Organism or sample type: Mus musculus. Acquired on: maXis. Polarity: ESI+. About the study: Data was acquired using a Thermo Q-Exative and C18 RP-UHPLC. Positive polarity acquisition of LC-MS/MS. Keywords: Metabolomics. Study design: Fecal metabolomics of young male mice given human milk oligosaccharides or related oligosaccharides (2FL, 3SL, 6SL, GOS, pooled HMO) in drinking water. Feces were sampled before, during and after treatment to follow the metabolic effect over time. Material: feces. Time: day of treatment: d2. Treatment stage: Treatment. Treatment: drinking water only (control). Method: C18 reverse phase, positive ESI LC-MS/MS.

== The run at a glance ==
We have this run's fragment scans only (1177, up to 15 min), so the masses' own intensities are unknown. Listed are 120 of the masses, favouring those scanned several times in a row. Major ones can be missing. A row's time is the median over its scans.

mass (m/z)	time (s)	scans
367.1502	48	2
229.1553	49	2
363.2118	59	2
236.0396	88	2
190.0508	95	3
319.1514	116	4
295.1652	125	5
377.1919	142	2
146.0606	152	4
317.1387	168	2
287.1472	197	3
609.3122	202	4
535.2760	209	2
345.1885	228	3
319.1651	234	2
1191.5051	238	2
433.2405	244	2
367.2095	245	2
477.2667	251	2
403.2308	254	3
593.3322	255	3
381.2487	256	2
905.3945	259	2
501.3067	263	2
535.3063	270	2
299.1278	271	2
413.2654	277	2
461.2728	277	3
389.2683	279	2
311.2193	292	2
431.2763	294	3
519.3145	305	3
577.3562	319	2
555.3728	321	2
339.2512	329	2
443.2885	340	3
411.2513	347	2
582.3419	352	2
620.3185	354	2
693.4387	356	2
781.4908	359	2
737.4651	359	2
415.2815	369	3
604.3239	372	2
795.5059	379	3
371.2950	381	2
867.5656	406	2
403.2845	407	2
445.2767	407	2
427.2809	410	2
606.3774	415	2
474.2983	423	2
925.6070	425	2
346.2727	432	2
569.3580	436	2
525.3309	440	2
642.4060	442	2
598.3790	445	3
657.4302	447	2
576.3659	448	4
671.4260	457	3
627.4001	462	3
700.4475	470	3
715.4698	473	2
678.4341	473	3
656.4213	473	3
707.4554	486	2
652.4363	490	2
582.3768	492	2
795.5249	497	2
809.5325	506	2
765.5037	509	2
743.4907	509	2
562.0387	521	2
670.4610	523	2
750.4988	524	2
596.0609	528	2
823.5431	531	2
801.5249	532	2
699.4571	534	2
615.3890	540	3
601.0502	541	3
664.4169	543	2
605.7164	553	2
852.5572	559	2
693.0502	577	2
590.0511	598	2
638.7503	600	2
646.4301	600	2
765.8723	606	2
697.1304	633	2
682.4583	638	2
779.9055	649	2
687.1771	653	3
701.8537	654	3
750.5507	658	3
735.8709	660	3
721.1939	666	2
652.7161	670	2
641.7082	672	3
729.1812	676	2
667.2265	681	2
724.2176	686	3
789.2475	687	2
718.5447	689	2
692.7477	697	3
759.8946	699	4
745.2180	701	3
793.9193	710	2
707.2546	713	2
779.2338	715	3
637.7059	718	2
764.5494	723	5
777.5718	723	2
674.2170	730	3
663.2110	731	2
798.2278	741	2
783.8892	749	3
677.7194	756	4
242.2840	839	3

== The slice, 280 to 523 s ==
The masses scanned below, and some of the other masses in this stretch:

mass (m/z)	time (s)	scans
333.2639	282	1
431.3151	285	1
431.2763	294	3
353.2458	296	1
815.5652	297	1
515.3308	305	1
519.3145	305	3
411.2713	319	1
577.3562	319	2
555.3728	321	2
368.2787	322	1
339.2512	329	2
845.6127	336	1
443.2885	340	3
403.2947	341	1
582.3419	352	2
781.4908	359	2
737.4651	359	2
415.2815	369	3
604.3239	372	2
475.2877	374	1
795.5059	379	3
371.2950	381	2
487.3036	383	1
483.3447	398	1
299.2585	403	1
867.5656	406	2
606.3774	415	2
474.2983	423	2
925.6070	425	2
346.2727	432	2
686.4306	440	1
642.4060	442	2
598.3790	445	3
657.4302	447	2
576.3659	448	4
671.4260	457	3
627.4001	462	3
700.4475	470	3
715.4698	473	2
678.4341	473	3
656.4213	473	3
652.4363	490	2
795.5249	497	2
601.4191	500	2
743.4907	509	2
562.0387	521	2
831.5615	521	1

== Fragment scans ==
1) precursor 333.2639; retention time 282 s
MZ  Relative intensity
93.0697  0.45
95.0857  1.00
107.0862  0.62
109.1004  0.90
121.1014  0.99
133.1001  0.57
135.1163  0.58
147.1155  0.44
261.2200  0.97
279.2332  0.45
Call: The ion is C18H37O5+.
Peak formulas, by exact mass: 279.2332 C18H31O2+ (loss of 3 H2O); 261.2200 C18H29O+; 135.1163 C10H15+; 121.1014 C9H13+; 109.1004 C8H13+; 107.0862 C8H11+; 95.0857 C7H11+; 93.0697 C7H9+

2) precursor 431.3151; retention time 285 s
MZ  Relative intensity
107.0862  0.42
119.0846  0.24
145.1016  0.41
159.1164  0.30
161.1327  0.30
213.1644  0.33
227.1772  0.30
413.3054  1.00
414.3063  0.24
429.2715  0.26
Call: The ion is C27H43O4+.
Peak formulas, by exact mass: 413.3054 C27H41O3+ (loss of H2O); 213.1644 C16H21+; 161.1327 C12H17+; 159.1164 C12H15+; 145.1016 C11H13+; 119.0846 C9H11+; 107.0862 C8H11+

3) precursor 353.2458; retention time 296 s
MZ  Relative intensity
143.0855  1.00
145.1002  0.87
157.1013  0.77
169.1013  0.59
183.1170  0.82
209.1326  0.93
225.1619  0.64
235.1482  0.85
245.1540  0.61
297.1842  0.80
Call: The ion is C24H33O2+. Class: Steroids and steroid derivatives.
Peak formulas, by exact mass: 297.1842 C20H25O2+ (loss of C4H8); 245.1540 C16H21O2+; 235.1482 C18H19+; 209.1326 C16H17+; 183.1170 C14H15+; 169.1013 C13H13+; 157.1013 C12H13+; 145.1002 C11H13+; 143.0855 C11H11+

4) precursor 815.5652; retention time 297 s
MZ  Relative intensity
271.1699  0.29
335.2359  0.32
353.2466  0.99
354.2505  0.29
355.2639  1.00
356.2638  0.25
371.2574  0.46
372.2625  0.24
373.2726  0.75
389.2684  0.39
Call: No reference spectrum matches. No confident formula.

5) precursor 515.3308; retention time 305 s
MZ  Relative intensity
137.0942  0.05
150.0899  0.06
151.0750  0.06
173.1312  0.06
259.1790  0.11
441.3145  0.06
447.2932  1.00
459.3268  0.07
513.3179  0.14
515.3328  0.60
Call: Tentatively Serratamolide-A, CCCCCCCC1CC(=O)NC(CO)C(=O)OC(CCCCCCC)CC(=O)NC(CO)C(=O)O1 or a related isomer (C26H46N2O8, [M+H]+). A better scan would help confirm this.
Structure candidates for C26H46N2O8 [M+H]+, most likely first: Serratamolide-A, CCCCCCCC1CC(=O)NC(CO)C(=O)OC(CCCCCCC)CC(=O)NC(CO)C(=O)O1 (0.28); none of these (0.72)
Peak formulas, by exact mass: 515.3328 C26H47N2O8+ precursor; 447.2932 C23H43O8+ (loss of C3H4N2); 259.1790 C16H23N2O+; 151.0750 C9H11O2+

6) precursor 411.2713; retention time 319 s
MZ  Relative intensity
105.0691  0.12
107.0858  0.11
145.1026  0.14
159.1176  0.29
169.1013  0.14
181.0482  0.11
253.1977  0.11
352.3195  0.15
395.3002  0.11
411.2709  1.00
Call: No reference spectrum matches. No confident formula. Small ions: 169.1013 C13H13+, 159.1176 C12H15+, 107.0858 C8H11+.

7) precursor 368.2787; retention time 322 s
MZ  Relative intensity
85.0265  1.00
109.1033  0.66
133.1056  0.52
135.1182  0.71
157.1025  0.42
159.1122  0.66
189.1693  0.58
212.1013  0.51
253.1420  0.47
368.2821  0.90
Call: Best ion formula, uncertain: C21H38NO4+. Some main peaks are unassigned, so the spectrum may be mixed.

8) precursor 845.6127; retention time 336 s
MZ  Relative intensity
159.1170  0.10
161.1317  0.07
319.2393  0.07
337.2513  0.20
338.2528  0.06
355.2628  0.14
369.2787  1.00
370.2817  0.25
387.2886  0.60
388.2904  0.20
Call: The ion is C50H85O10+. Class: Steroids and steroid derivatives.
Peak formulas, by exact mass: 387.2886 C25H39O3+; 369.2787 C25H37O2+; 355.2628 C24H35O2+; 337.2513 C24H33O+; 161.1317 C12H17+; 159.1170 C12H15+

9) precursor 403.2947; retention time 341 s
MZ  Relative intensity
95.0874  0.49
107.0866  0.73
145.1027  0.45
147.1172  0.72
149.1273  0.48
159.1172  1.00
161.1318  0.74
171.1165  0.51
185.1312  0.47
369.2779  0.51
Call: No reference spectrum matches. No confident formula. Small ions: 171.1165 C13H15+, 159.1172 C12H15+, 147.1172 C11H15+, 107.0866 C8H11+.

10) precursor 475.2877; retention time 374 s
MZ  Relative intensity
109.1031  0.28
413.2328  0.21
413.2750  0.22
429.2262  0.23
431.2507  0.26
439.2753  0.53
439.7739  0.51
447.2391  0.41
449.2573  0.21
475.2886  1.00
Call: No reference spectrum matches. No confident formula.

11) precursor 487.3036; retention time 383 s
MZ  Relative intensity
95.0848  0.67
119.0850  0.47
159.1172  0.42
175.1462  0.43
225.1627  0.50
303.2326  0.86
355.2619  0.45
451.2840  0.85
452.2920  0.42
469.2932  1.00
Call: Best ion formula, uncertain: C29H43O6+. A better scan would help confirm this.
Peak formulas, by exact mass: 469.2932 C29H41O5+ (loss of H2O); 452.2920 C29H40O4+•; 451.2840 C29H39O4+ (loss of 2 H2O); 355.2619 C24H35O2+; 303.2326 C20H31O2+; 225.1627 C17H21+; 159.1172 C12H15+; 119.0850 C9H11+; 95.0848 C7H11+

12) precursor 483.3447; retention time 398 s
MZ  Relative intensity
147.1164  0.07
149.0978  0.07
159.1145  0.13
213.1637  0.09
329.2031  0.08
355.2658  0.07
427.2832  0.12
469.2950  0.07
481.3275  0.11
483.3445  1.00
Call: Best ion formula, uncertain: C29H48NaO4+. A better scan would help confirm this.

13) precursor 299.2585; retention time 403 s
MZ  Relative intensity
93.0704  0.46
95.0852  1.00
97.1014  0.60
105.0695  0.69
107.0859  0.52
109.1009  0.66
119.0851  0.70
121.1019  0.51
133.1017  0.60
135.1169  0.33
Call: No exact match. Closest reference: heptadeca-6,16-diene-1,2,4-triol, C=CCCCCCCCCC=CCC(O)CC(O)CO ([M+H]+ 285.2424), shifted by +14.0157 (+CH2). Likely C18H34O3, observed as [M+H]+. The link is tentative.
Peak formulas, by exact mass: 135.1169 C10H15+; 133.1017 C10H13+; 121.1019 C9H13+; 119.0851 C9H11+; 109.1009 C8H13+; 107.0859 C8H11+; 105.0695 C8H9+; 97.1014 C7H13+; 95.0852 C7H11+; 93.0704 C7H9+

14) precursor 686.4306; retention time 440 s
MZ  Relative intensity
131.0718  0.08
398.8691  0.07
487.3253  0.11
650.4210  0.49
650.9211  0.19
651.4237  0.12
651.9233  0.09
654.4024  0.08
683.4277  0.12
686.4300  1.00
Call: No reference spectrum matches. No confident formula. Neutral losses: CH4O to 654.4024.

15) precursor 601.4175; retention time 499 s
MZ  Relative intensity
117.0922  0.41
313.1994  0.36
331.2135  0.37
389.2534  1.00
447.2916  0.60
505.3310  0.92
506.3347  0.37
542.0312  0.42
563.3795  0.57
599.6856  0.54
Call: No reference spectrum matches. No confident formula. Small ions: 117.0922 C6H13O2+.

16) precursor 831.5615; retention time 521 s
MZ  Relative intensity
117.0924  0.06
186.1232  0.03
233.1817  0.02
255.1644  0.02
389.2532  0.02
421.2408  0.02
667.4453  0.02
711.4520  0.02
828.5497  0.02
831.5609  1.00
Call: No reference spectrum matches. No confident formula.

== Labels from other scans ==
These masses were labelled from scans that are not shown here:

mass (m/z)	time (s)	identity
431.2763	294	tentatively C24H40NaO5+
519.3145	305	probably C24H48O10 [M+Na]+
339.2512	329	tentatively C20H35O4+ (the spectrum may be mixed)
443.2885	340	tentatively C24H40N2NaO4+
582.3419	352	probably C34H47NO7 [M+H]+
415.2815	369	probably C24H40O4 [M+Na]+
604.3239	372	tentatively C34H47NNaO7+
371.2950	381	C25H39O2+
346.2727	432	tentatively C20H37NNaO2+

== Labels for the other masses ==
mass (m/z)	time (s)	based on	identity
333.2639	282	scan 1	C18H37O5+
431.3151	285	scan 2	C27H43O4+
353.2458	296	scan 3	C24H33O2+
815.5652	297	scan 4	unassigned
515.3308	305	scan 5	tentatively Serratamolide-A or an isomer, C26H46N2O8 [M+H]+
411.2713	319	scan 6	unassigned
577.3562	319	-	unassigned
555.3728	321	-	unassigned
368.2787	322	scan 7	tentatively C21H38NO4+ (the spectrum may be mixed)
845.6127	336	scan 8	C50H85O10+
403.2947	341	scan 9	unassigned
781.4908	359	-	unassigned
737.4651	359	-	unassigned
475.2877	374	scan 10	unassigned
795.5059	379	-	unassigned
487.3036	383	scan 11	tentatively C29H43O6+
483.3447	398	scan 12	tentatively C29H48NaO4+
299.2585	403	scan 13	probably C18H34O3 [M+H]+
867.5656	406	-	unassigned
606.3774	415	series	probably a PEG-type polymer or detergent, one of a series with steps of C2H4O
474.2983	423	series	probably a PEG-type polymer or detergent, one of a series with steps of C2H4O
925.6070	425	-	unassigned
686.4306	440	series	probably a PEG-type polymer or detergent, one of a series with steps of C2H4O
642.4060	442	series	probably a PEG-type polymer or detergent, one of a series with steps of C2H4O
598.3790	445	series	probably a PEG-type polymer or detergent, one of a series with steps of C2H4O
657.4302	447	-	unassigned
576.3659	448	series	probably a PEG-type polymer or detergent, one of a series with steps of C2H4O
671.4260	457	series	probably a PEG-type polymer or detergent, one of a series with steps of C2H4O
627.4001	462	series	probably a PEG-type polymer or detergent, one of a series with steps of C2H4O
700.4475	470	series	probably a PEG-type polymer or detergent, one of a series with steps of C2H4O
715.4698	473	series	probably a PEG-type polymer or detergent, one of a series with steps of C2H4O
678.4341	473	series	probably a PEG-type polymer or detergent, one of a series with steps of C2H4O
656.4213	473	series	probably a PEG-type polymer or detergent, one of a series with steps of C2H4O
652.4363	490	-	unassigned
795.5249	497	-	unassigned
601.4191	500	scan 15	unassigned
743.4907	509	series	probably a PEG-type polymer or detergent, one of a series with steps of C2H4O
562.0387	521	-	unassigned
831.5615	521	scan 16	unassigned